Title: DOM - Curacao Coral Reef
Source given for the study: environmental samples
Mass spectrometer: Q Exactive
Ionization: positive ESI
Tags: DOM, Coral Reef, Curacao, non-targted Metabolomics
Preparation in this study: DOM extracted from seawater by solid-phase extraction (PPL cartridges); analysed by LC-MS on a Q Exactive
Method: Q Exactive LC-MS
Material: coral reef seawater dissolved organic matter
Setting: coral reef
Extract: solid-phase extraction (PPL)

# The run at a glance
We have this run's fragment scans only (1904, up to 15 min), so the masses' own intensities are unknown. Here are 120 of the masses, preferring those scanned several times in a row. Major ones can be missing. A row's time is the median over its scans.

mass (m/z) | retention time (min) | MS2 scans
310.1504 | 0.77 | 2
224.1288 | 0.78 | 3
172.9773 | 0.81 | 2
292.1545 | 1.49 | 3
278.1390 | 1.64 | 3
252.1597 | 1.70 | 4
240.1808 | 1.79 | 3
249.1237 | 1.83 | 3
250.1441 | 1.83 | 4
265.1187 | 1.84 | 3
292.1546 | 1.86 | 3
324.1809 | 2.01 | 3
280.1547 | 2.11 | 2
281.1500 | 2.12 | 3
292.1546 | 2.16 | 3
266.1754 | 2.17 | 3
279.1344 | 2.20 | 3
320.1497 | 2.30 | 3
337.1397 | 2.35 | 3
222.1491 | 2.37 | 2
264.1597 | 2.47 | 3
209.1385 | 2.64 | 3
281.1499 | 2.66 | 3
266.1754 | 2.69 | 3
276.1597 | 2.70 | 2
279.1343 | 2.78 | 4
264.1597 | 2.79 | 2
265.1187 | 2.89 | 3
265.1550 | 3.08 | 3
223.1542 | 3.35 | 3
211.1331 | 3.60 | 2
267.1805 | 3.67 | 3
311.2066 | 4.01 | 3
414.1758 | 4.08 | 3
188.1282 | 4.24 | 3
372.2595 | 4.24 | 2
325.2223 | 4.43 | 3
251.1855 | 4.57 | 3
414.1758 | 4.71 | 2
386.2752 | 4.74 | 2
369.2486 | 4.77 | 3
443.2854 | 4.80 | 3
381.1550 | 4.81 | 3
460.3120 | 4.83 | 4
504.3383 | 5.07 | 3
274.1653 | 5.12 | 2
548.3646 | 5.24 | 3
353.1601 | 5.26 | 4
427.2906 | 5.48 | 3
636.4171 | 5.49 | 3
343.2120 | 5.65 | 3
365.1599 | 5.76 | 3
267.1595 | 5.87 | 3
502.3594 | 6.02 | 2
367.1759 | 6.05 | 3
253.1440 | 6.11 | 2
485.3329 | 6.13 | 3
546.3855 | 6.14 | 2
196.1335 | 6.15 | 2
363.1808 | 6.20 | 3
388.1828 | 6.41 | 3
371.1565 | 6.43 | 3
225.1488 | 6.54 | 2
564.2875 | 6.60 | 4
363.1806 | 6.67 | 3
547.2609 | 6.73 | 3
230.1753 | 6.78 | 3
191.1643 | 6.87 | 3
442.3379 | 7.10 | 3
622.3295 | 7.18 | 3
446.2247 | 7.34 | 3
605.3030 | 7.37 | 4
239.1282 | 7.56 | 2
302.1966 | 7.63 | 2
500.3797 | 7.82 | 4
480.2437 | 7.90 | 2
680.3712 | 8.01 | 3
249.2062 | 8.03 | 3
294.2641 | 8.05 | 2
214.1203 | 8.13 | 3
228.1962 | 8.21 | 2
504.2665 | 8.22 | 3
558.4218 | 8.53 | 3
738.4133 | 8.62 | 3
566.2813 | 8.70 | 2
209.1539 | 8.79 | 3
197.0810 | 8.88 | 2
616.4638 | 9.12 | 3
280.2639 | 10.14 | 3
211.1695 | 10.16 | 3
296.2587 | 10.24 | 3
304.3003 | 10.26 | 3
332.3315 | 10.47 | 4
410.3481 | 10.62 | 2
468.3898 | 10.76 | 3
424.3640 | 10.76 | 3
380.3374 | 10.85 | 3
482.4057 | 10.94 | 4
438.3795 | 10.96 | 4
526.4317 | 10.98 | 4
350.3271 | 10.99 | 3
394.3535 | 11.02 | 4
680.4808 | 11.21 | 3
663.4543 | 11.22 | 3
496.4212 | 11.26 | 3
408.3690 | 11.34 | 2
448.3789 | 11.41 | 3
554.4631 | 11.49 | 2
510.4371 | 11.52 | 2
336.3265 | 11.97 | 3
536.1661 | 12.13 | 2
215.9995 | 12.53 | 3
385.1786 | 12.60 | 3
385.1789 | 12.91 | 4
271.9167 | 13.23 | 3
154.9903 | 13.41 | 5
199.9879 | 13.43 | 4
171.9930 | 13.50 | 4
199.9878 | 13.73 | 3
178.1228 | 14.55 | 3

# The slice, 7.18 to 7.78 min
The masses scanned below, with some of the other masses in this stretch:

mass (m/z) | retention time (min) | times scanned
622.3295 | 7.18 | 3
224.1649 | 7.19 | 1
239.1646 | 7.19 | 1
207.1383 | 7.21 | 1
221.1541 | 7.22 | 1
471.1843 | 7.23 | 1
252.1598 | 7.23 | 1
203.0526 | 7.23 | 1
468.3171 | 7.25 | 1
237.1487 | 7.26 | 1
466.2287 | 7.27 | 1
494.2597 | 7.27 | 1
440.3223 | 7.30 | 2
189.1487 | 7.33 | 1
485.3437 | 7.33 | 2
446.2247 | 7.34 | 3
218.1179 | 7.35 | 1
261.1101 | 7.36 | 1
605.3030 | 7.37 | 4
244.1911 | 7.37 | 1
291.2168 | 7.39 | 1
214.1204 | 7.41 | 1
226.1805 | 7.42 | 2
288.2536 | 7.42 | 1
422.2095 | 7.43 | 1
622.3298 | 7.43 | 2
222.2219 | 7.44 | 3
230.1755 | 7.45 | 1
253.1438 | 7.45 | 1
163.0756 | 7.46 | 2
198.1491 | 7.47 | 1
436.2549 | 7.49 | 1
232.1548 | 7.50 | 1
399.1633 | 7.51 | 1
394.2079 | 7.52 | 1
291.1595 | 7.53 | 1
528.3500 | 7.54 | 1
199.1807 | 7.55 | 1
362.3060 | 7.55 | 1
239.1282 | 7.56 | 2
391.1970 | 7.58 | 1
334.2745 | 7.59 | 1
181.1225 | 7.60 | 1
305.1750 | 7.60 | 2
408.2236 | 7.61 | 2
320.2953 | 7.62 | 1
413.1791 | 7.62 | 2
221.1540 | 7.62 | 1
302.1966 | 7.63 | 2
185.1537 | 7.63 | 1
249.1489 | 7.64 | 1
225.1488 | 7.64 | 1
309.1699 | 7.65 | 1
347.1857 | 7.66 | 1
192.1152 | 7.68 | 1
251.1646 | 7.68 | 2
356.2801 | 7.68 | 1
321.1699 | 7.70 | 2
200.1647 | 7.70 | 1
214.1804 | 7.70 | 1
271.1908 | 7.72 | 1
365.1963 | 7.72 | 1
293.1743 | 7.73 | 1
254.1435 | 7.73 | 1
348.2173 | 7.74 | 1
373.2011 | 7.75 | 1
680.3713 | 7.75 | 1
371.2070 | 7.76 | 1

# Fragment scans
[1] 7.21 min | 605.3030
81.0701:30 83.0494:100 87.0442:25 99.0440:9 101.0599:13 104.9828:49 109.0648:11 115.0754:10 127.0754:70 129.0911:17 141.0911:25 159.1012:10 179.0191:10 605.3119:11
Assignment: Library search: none. Candidate ion formulas, none certain: C26H53O11S2+, score 0.15. Low-mass fragments fit 159.1012 C8H15O3+, 141.0911 C8H13O2+, 129.0911 C7H13O2+, 127.0754 C7H11O2+, 115.0754 C6H11O2+, 109.0648 C7H9O+, 101.0599 C5H9O2+, 99.0440 C5H7O2+, 87.0442 C4H7O2+, 83.0494 C5H7O+, 81.0701 C6H9+.

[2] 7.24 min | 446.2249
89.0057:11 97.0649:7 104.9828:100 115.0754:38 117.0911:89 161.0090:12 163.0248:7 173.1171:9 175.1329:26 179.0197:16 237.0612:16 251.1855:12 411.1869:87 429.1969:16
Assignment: Tentative composition C18H40NO7S2+.
Annotated peaks: 429.1969 = C18H37O7S2+ (loss of NH3); 411.1869 = C18H35O6S2+ (loss of H2O + NH3); 251.1855 = C12H27O5+ (loss of C6H13NO2S2); 237.0612 = C9H17O3S2+; 179.0197 = C6H11O2S2+; 175.1329 = C9H19O3+; 173.1171 = C9H17O3+; 163.0248 = C6H11OS2+; 117.0911 = C6H13O2+; 115.0754 = C6H11O2+; 97.0649 = C6H9O+; 89.0057 = C3H5OS+

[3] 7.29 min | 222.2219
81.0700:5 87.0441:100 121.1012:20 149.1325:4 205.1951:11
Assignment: Ion formula C15H28N+; adduct and structure open. Some main peaks are unassigned, so the spectrum may be mixed.

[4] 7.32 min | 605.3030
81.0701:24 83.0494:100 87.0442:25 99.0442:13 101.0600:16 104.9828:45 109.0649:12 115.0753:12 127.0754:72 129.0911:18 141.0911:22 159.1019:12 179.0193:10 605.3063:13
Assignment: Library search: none. No confident formula. Low-mass fragments fit 159.1019 C8H15O3+, 141.0911 C8H13O2+, 129.0911 C7H13O2+, 127.0754 C7H11O2+, 115.0753 C6H11O2+, 109.0649 C7H9O+, 101.0600 C5H9O2+, 99.0442 C5H7O2+, 87.0442 C4H7O2+, 83.0494 C5H7O+, 81.0701 C6H9+.

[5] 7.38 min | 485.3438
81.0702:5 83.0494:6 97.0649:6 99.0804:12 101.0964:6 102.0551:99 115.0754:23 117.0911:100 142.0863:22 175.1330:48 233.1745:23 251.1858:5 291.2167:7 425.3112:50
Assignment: Tentative composition C22H49N2O9+.
Annotated peaks: 425.3112 = C21H45O8+ (loss of CH4N2O); 291.2167 = C15H31O5+ (loss of C7H18N2O4); 251.1858 = C12H27O5+; 233.1745 = C12H25O4+; 175.1330 = C9H19O3+; 142.0863 = C7H12NO2+; 117.0911 = C6H13O2+; 115.0754 = C6H11O2+; 102.0551 = C4H8NO2+; 101.0964 = C6H13O+; 99.0804 = C6H11O+; 97.0649 = C6H9O+; 83.0494 = C5H7O+; 81.0702 = C6H9+

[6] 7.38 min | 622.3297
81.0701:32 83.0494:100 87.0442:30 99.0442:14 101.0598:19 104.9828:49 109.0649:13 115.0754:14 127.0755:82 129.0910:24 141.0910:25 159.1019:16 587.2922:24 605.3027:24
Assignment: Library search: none. No confident formula. Losses from the precursor: NH3 to 605.3027, H2O + NH3 to 587.2922. Low-mass fragments fit 159.1019 C8H15O3+, 141.0910 C8H13O2+, 129.0910 C7H13O2+, 127.0755 C7H11O2+, 115.0754 C6H11O2+, 109.0649 C7H9O+, 101.0598 C5H9O2+, 99.0442 C5H7O2+, 87.0442 C4H7O2+, 83.0494 C5H7O+, 81.0701 C6H9+.

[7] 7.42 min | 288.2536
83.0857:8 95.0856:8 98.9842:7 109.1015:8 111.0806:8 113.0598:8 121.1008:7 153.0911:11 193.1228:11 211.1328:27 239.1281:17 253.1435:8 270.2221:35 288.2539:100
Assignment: Tentative composition C16H34NO3+. The call may need more than this one scan.

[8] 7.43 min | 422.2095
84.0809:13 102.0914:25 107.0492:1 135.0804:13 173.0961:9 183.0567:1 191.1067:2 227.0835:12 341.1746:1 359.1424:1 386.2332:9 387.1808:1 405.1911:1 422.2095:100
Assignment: C23H33ClNO4+; most likely C23H32ClNO4 as [M+H]+. No structure assigned.
Annotated peaks: 422.2095 = precursor; 386.2332 = C23H32NO4+ (loss of HCl); 227.0835 = C12H16ClO2+ (loss of C11H17NO2); 191.1067 = C12H15O2+; 173.0961 = C12H13O+; 135.0804 = C9H11O+; 107.0492 = C7H7O+; 102.0914 = C5H12NO+; 84.0809 = C5H10N+
Structure candidates for C23H32ClNO4 [M+H]+, most likely first: 0.12 CN(C)CC(O)COc1ccc(C(C)(C)c2ccc(OCC(O)CCl)cc2)cc1 (in silico); 0.07 CCNCC(O)COc1ccc(C(C)(C)c2ccc(OCC(O)CCl)cc2)cc1 (in silico); 0.81 something else

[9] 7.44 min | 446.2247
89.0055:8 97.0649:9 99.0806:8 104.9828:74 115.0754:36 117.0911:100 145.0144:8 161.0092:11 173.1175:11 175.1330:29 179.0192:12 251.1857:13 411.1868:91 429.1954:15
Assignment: Tentative composition C18H40NO7S2+.
Annotated peaks: 411.1868 = C18H35O6S2+ (loss of H2O + NH3); 251.1857 = C12H27O5+ (loss of C6H13NO2S2); 175.1330 = C9H19O3+; 173.1175 = C9H17O3+; 161.0092 = C6H9OS2+; 145.0144 = C6H9S2+; 117.0911 = C6H13O2+; 115.0754 = C6H11O2+; 99.0806 = C6H11O+; 97.0649 = C6H9O+; 89.0055 = C3H5OS+

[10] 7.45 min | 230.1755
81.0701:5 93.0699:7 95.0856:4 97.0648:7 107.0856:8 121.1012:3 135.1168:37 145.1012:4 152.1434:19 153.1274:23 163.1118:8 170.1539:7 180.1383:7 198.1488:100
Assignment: C12H24NO3+; most likely C12H23NO3 as [M+H]+. No structure assigned. Likely class: Fatty Acyls.
Annotated peaks: 198.1488 = C11H20NO2+ (loss of CH4O); 180.1383 = C11H18NO+; 170.1539 = C10H20NO+ (loss of C2H4O2); 163.1118 = C11H15O+; 153.1274 = C10H17O+ (loss of C2H7NO2); 152.1434 = C10H18N+ (loss of C2H6O3); 135.1168 = C10H15+; 107.0856 = C8H11+; 97.0648 = C6H9O+ (loss of C6H15NO2); 95.0856 = C7H11+ (loss of C5H13NO3); 93.0699 = C7H9+; 81.0701 = C6H9+ (loss of C6H15NO3)

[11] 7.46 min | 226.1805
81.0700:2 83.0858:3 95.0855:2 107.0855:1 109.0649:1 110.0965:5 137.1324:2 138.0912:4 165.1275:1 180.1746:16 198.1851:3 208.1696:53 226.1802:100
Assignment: C13H24NO2+; most likely C13H23NO2 as [M+H]+. No structure assigned.
Annotated peaks: 226.1802 = precursor; 208.1696 = C13H22NO+ (loss of H2O); 198.1851 = C12H24NO+ (loss of CO); 180.1746 = C12H22N+ (loss of CH2O2); 138.0912 = C8H12NO+ (loss of C5H12O); 110.0965 = C7H12N+ (loss of C6H12O2); 95.0855 = C7H11+ (loss of C6H13NO2); 83.0858 = C6H11+ (loss of C7H13NO2)

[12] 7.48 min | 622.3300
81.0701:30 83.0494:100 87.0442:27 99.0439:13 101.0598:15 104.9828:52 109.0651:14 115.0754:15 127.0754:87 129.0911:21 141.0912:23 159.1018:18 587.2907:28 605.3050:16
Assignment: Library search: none. Candidate ion formulas, none certain: C26H56NO11S2+, score 0.15. Low-mass fragments fit 159.1018 C8H15O3+, 141.0912 C8H13O2+, 129.0911 C7H13O2+, 127.0754 C7H11O2+, 115.0754 C6H11O2+, 109.0651 C7H9O+, 101.0598 C5H9O2+, 99.0439 C5H7O2+, 87.0442 C4H7O2+, 83.0494 C5H7O+, 81.0701 C6H9+.

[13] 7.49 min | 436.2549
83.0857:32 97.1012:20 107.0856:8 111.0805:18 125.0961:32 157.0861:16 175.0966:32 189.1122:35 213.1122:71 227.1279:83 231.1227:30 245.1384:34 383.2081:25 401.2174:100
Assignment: Tentative composition C20H38NO9+.
Annotated peaks: 401.2174 = C20H33O8+ (loss of H2O + NH3); 245.1384 = C12H21O5+ (loss of C8H17NO4); 231.1227 = C11H19O5+; 227.1279 = C12H19O4+; 213.1122 = C11H17O4+; 189.1122 = C9H17O4+; 175.0966 = C8H15O4+; 157.0861 = C8H13O3+; 125.0961 = C8H13O+; 111.0805 = C7H11O+; 107.0856 = C8H11+; 97.1012 = C7H13+; 83.0857 = C6H11+

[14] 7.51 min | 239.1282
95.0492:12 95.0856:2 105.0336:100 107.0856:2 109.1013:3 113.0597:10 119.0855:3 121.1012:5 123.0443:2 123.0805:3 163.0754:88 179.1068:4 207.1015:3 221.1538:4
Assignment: C13H19O4+; most likely C13H18O4 as [M+H]+. No structure assigned.
Annotated peaks: 163.0754 = C10H11O2+ (loss of C3H8O2); 121.1012 = C9H13+ (loss of C4H6O4); 113.0597 = C6H9O2+ (loss of C7H10O2); 105.0336 = C7H5O+ (loss of C6H14O3); 95.0492 = C6H7O+ (loss of C7H12O3)

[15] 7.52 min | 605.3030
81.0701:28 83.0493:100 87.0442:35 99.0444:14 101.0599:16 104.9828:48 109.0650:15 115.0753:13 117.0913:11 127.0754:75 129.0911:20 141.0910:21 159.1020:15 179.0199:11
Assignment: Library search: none. No confident formula. Low-mass fragments fit 159.1020 C8H15O3+, 141.0910 C8H13O2+, 129.0911 C7H13O2+, 127.0754 C7H11O2+, 117.0913 C6H13O2+, 115.0753 C6H11O2+, 109.0650 C7H9O+, 101.0599 C5H9O2+, 99.0444 C5H7O2+, 87.0442 C4H7O2+, 83.0493 C5H7O+, 81.0701 C6H9+.

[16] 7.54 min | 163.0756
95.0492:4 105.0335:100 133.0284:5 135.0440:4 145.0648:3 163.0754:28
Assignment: Ion formula C10H11O2+; adduct and structure open.
Annotated peaks: 163.0754 = precursor; 133.0284 = C8H5O2+ (loss of C2H6); 105.0335 = C7H5O+ (loss of C3H6O)

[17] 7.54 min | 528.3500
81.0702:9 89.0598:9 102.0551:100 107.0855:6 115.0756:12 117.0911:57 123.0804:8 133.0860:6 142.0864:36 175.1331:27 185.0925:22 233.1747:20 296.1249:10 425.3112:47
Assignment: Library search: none. No confident formula. Low-mass fragments fit 142.0864 C7H12NO2+, 133.0860 C6H13O3+, 123.0804 C8H11O+, 117.0911 C6H13O2+, 115.0756 C6H11O2+, 107.0855 C8H11+, 102.0551 C4H8NO2+, 89.0598 C4H9O2+, 81.0702 C6H9+.

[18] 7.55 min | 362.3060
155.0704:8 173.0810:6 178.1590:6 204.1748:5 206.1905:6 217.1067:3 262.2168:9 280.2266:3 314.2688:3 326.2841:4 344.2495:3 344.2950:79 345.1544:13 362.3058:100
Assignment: Ion formula C23H40NO2+; adduct and structure open.
Annotated peaks: 362.3058 = precursor; 344.2950 = C23H38NO+ (loss of H2O); 326.2841 = C23H36N+ (loss of 2 H2O); 262.2168 = C17H28NO+ (loss of C6H12O); 206.1905 = C14H24N+ (loss of C9H16O2); 204.1748 = C14H22N+ (loss of C9H18O2); 178.1590 = C12H20N+ (loss of C11H20O2)

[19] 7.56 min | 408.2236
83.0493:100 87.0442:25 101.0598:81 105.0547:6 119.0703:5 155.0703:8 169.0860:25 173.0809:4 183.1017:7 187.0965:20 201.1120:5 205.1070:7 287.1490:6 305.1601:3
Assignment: C18H34NO9+; most likely C18H30O9 as [M+NH4]+. No structure assigned.
Annotated peaks: 287.1490 = C14H23O6+ (loss of C4H11NO3); 205.1070 = C9H17O5+; 201.1120 = C10H17O4+; 187.0965 = C9H15O4+; 183.1017 = C10H15O3+; 173.0809 = C8H13O4+; 169.0860 = C9H13O3+; 155.0703 = C8H11O3+; 119.0703 = C5H11O3+; 105.0547 = C4H9O3+; 101.0598 = C5H9O2+; 87.0442 = C4H7O2+; 83.0493 = C5H7O+

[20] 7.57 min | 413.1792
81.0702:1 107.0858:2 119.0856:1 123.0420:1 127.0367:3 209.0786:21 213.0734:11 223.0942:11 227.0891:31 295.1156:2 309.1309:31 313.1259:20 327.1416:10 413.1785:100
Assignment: Elutes with scan 19, and the two masses fit one molecule, C18H30O9, as [M+NH4]+ there and [M+Na]+ here. That would make the ion C18H30NaO9+.
Annotated peaks: 413.1785 = precursor; 327.1416 = C14H24NaO7+ (loss of C4H6O2); 313.1259 = C13H22NaO7+ (loss of C5H8O2); 309.1309 = C14H22NaO6+ (loss of C4H8O3); 295.1156 = C13H20NaO6+ (loss of C5H10O3); 227.0891 = C9H16NaO5+ (loss of C9H14O4); 223.0942 = C10H16NaO4+ (loss of C8H14O5); 213.0734 = C8H14NaO5+; 209.0786 = C9H14NaO4+; 127.0367 = C4H8NaO3+; 123.0420 = C5H8NaO2+; 119.0856 = C9H11+; 107.0858 = C8H11+; 81.0702 = C6H9+
Structure candidates for C18H30O9 [M+Na]+, most likely first: 0.19 CCOC(=O)CC(C)OC(=O)CC(C)OC(=O)CC(C)OC(=O)CC(C)O (in silico); 0.81 something else

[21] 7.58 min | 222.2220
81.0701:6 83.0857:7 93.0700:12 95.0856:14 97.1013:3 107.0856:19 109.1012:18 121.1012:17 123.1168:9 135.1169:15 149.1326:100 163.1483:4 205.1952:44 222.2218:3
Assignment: Ion formula C15H28N+; adduct and structure open.
Annotated peaks: 222.2218 = precursor; 205.1952 = C15H25+ (loss of NH3); 149.1326 = C11H17+ (loss of C4H11N); 135.1169 = C10H15+ (loss of C5H13N); 123.1168 = C9H15+ (loss of C6H13N); 121.1012 = C9H13+ (loss of C6H15N); 109.1012 = C8H13+ (loss of C7H15N); 107.0856 = C8H11+ (loss of C7H17N); 95.0856 = C7H11+ (loss of C8H17N); 93.0700 = C7H9+ (loss of C8H19N); 83.0857 = C6H11+ (loss of C9H17N); 81.0701 = C6H9+ (loss of C9H19N)

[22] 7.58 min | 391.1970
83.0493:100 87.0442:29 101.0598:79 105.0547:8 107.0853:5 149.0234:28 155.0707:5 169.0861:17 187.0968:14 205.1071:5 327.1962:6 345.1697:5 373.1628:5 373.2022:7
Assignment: Comes out with scan 19, and together they fit one molecule, C18H30O9, as [M+NH4]+ there and [M+H]+ here. So this ion is probably C18H31O9+.
Annotated peaks: 205.1071 = C9H17O5+ (loss of C9H14O4); 187.0968 = C9H15O4+; 169.0861 = C9H13O3+; 155.0707 = C8H11O3+; 149.0234 = C8H5O3+; 107.0853 = C8H11+; 105.0547 = C4H9O3+; 101.0598 = C5H9O2+; 87.0442 = C4H7O2+; 83.0493 = C5H7O+

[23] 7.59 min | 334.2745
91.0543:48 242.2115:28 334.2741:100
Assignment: C21H36NO2+; most likely C21H36NO2 as [M]+. No structure assigned. Likely class: Benzene and substituted derivatives.
Annotated peaks: 334.2741 = precursor; 242.2115 = C14H28NO2+ (loss of C7H8); 91.0543 = C7H7+
Structure candidates for C21H36NO2 [M]+, most likely first: 0.19 C[N+](C)(CCCCCCCCCCCC(=O)O)Cc1ccccc1 (in silico); 0.05 benzyl-(2-decoxy-2-oxoethyl)-dimethylazanium, CCCCCCCCCCOC(=O)C[N+](C)(C)Cc1ccccc1; 0.76 something else

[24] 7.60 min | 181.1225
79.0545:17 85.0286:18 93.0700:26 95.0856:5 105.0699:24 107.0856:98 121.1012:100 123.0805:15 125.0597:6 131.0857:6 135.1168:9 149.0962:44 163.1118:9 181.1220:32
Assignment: Ion formula C11H17O2+; adduct and structure open.
Annotated peaks: 181.1220 = precursor; 163.1118 = C11H15O+ (loss of H2O); 149.0962 = C10H13O+ (loss of CH4O); 135.1168 = C10H15+ (loss of CH2O2); 131.0857 = C10H11+; 125.0597 = C7H9O2+ (loss of C4H8); 123.0805 = C8H11O+ (loss of C3H6O); 121.1012 = C9H13+ (loss of C2H4O2); 107.0856 = C8H11+ (loss of C3H6O2); 105.0699 = C8H9+ (loss of C3H8O2); 95.0856 = C7H11+ (loss of C4H6O2); 93.0700 = C7H9+ (loss of C4H8O2); 85.0286 = C4H5O2+ (loss of C7H12); 79.0545 = C6H7+ (loss of C5H10O2)

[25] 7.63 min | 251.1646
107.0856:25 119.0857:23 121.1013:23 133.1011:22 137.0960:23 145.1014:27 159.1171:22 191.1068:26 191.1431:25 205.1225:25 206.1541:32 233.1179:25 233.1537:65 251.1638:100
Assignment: C15H23O3+; most likely C15H22O3 as [M+H]+. No structure assigned.
Annotated peaks: 251.1638 = precursor; 233.1537 = C15H21O2+ (loss of H2O); 205.1225 = C13H17O2+ (loss of C2H6O); 191.1431 = C13H19O+ (loss of C2H4O2); 191.1068 = C12H15O2+ (loss of C3H8O); 159.1171 = C12H15+ (loss of C3H8O3); 145.1014 = C11H13+ (loss of C4H10O3); 137.0960 = C9H13O+ (loss of C6H10O2); 133.1011 = C10H13+ (loss of C5H10O3); 121.1013 = C9H13+ (loss of C6H10O3); 119.0857 = C9H11+ (loss of C6H12O3); 107.0856 = C8H11+ (loss of C7H12O3)

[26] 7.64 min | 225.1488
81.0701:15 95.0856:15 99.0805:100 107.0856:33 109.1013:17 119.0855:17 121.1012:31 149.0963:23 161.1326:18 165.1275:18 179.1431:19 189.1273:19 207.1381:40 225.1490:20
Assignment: C13H21O3+; most likely C13H20O3 as [M+H]+. No structure assigned.
Annotated peaks: 225.1490 = precursor; 207.1381 = C13H19O2+ (loss of H2O); 189.1273 = C13H17O+ (loss of 2 H2O); 179.1431 = C12H19O+ (loss of CH2O2); 165.1275 = C11H17O+ (loss of C2H4O2); 161.1326 = C12H17+ (loss of CH2O2 + H2O); 149.0963 = C10H13O+ (loss of C3H8O2); 121.1012 = C9H13+ (loss of C4H8O3); 119.0855 = C9H11+ (loss of C4H10O3); 109.1013 = C8H13+ (loss of C5H8O3); 107.0856 = C8H11+ (loss of C5H10O3); 99.0805 = C6H11O+ (loss of C7H10O2); 95.0856 = C7H11+ (loss of C6H10O3); 81.0701 = C6H9+ (loss of C7H12O3)

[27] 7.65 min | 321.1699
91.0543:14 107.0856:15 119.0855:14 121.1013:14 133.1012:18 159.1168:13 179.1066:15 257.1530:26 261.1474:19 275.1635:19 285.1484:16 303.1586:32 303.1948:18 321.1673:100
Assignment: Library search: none. No confident formula. Losses from the precursor: H2O to 303.1586, CH2O2 to 275.1635, C2H4O2 to 261.1474, CH2O2 + H2O to 257.1530. Low-mass fragments fit 159.1168 C12H15+, 133.1012 C10H13+, 121.1013 C9H13+, 119.0855 C9H11+, 107.0856 C8H11+, 91.0543 C7H7+. Often a marker: 91.0543 (benzyl or tropylium); isomers are possible.

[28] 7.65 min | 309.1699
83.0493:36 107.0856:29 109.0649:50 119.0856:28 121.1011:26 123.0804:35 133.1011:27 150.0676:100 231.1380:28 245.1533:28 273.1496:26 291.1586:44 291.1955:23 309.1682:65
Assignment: Ion formula C17H25O5+; adduct and structure open.
Annotated peaks: 309.1682 = precursor; 291.1586 = C17H23O4+ (loss of H2O); 245.1533 = C16H21O2+ (loss of CH2O2 + H2O); 231.1380 = C15H19O2+ (loss of C2H6O3); 150.0676 = C9H10O2+•; 133.1011 = C10H13+ (loss of C7H12O5); 123.0804 = C8H11O+ (loss of C9H14O4); 121.1011 = C9H13+ (loss of C8H12O5); 119.0856 = C9H11+ (loss of C8H14O5); 109.0649 = C7H9O+; 107.0856 = C8H11+; 83.0493 = C5H7O+

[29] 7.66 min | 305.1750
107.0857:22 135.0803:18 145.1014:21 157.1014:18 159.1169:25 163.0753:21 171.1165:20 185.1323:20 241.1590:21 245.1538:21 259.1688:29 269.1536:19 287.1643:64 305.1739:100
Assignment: Ion formula C18H25O4+; adduct and structure open.
Annotated peaks: 305.1739 = precursor; 287.1643 = C18H23O3+ (loss of H2O); 269.1536 = C18H21O2+ (loss of 2 H2O); 259.1688 = C17H23O2+ (loss of CH2O2); 245.1538 = C16H21O2+ (loss of C2H4O2); 241.1590 = C17H21O+ (loss of CH2O2 + H2O); 185.1323 = C14H17+ (loss of C4H8O4); 171.1165 = C13H15+ (loss of C5H10O4); 163.0753 = C10H11O2+ (loss of C8H14O2); 159.1169 = C12H15+ (loss of C6H10O4); 157.1014 = C12H13+ (loss of C6H12O4); 145.1014 = C11H13+ (loss of C7H12O4); 135.0803 = C9H11O+ (loss of C9H14O3); 107.0857 = C8H11+ (loss of C10H14O4)

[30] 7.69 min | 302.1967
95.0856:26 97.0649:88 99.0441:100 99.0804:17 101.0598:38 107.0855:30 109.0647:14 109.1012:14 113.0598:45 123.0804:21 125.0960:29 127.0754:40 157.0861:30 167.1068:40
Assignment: Ion formula C15H28NO5+; adduct and structure open.
Annotated peaks: 167.1068 = C10H15O2+ (loss of C5H13NO3); 157.0861 = C8H13O3+ (loss of C7H15NO2); 127.0754 = C7H11O2+ (loss of C8H17NO3); 125.0960 = C8H13O+ (loss of C7H15NO4); 123.0804 = C8H11O+ (loss of C7H17NO4); 113.0598 = C6H9O2+ (loss of C9H19NO3); 109.1012 = C8H13+ (loss of C7H15NO5); 109.0647 = C7H9O+ (loss of C8H19NO4); 107.0855 = C8H11+ (loss of C7H17NO5); 101.0598 = C5H9O2+; 99.0804 = C6H11O+; 99.0441 = C5H7O2+; 97.0649 = C6H9O+; 95.0856 = C7H11+

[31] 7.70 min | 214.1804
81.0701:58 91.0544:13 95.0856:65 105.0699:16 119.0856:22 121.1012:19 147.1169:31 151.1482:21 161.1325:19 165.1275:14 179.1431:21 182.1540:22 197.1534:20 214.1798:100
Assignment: Ion formula C12H24NO2+; adduct and structure open.
Annotated peaks: 214.1798 = precursor; 197.1534 = C12H21O2+ (loss of NH3); 182.1540 = C11H20NO+ (loss of CH4O); 179.1431 = C12H19O+ (loss of H2O + NH3); 165.1275 = C11H17O+; 161.1325 = C12H17+ (loss of 2 H2O + NH3); 151.1482 = C11H19+ (loss of CH5NO2); 147.1169 = C11H15+; 121.1012 = C9H13+; 119.0856 = C9H11+; 105.0699 = C8H9+; 95.0856 = C7H11+ (loss of C5H13NO2); 91.0544 = C7H7+; 81.0701 = C6H9+ (loss of C6H15NO2)

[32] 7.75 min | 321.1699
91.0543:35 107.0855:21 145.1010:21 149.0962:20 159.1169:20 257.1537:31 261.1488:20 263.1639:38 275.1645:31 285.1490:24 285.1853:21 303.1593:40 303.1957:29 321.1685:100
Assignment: C18H25O5+; most likely C18H24O5 as [M+H]+. No structure assigned.
Annotated peaks: 321.1685 = precursor; 303.1593 = C18H23O4+ (loss of H2O); 285.1490 = C18H21O3+ (loss of 2 H2O); 275.1645 = C17H23O3+ (loss of CH2O2); 263.1639 = C16H23O3+ (loss of C2H2O2); 261.1488 = C16H21O3+ (loss of C2H4O2); 257.1537 = C17H21O2+ (loss of CH2O2 + H2O); 159.1169 = C12H15+ (loss of C6H10O5); 149.0962 = C10H13O+ (loss of C8H12O4); 145.1010 = C11H13+ (loss of C7H12O5); 107.0855 = C8H11+; 91.0543 = C7H7+

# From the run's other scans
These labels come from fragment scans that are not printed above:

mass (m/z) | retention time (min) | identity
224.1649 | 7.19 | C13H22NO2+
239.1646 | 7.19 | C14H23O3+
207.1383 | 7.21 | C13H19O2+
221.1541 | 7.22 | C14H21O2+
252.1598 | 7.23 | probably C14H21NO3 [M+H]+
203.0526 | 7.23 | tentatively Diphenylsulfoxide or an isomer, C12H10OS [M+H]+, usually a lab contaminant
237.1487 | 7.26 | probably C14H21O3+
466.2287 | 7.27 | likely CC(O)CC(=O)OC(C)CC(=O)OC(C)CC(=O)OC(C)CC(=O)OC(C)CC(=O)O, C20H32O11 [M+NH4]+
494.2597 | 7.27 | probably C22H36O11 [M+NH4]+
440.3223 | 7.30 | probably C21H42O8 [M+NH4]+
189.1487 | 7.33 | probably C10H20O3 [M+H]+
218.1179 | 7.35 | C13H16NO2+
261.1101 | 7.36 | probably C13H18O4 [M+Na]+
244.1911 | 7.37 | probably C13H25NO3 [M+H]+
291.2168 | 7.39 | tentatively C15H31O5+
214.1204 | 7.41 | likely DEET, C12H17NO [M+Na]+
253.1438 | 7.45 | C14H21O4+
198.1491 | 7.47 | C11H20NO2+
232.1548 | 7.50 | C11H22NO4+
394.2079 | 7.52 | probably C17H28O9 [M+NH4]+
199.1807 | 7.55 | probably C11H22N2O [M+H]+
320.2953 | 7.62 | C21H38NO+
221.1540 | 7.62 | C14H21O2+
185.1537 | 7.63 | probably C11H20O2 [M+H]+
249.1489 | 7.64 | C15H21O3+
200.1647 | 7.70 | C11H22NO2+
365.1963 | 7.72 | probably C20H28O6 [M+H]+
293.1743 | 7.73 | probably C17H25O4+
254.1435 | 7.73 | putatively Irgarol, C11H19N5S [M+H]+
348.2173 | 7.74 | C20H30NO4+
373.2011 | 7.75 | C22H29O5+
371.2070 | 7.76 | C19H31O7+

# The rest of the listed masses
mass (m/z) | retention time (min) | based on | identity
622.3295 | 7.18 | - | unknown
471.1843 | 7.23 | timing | probably [M+Na]+ of the molecule that gives 466.2287 (C20H32O11)
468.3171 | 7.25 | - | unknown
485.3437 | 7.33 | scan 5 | tentatively C22H49N2O9+
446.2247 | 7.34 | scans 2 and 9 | tentatively C18H40NO7S2+
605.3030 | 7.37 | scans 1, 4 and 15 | unknown
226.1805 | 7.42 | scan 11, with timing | probably [M+H-H2O]+ of the molecule that gives 244.1911 (C13H25NO3)
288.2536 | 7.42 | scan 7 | tentatively C16H34NO3+
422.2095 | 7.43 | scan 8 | probably C23H32ClNO4 [M+H]+
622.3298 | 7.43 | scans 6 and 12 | unknown
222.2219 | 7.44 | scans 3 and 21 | probably C15H28N+ (the spectrum may be mixed)
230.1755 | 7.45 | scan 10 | probably C12H23NO3 [M+H]+
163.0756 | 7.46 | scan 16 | C10H11O2+
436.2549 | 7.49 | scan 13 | tentatively C20H38NO9+
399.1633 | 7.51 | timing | probably [M+Na]+ of the molecule that gives 394.2079 (C17H28O9)
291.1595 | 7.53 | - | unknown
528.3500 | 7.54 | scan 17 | unknown
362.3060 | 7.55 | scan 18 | C23H40NO2+
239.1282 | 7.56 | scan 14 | probably C13H18O4 [M+H]+
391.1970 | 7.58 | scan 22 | probably C18H30O9 [M+H]+
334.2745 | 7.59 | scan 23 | probably C21H36NO2 [M]+
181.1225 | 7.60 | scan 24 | C11H17O2+
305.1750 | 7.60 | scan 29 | C18H25O4+
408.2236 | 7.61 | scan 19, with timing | probably [M+NH4]+ of the molecule that gives 391.1970 (C18H30O9)
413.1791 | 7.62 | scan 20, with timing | probably [M+Na]+ of the molecule that gives 391.1970 (C18H30O9)
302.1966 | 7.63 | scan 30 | C15H28NO5+
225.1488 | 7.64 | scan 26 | probably C13H20O3 [M+H]+
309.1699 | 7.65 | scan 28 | C17H25O5+
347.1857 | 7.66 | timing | probably [M+H-H2O]+ of the molecule that gives 365.1963 (C20H28O6)
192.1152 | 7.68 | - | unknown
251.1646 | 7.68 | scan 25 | probably C15H22O3 [M+H]+
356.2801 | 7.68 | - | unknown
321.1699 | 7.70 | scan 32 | probably C18H24O5 [M+H]+
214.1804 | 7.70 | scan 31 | C12H24NO2+
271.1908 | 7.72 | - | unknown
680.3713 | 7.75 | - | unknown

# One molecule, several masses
- At 7.27 min, 2 masses probably come from one molecule, likely CC(O)CC(=O)OC(C)CC(=O)OC(C)CC(=O)OC(C)CC(=O)OC(C)CC(=O)O (C20H32O11): 466.2287 [M+NH4]+ and 471.1843 [M+Na]+.
- At 7.37 min, 2 masses probably come from one molecule, C13H25NO3: 244.1911 [M+H]+ and 226.1805 [M+H-H2O]+.
- At 7.52 min, 2 masses probably come from one molecule, C17H28O9: 394.2079 [M+NH4]+ and 399.1633 [M+Na]+.
- At 7.58 min, 3 masses probably come from one molecule, C18H30O9: 391.1970 [M+H]+, 413.1791 [M+Na]+ and 408.2236 [M+NH4]+.
- At 7.72 min, 2 masses probably come from one molecule, C20H28O6: 365.1963 [M+H]+ and 347.1857 [M+H-H2O]+.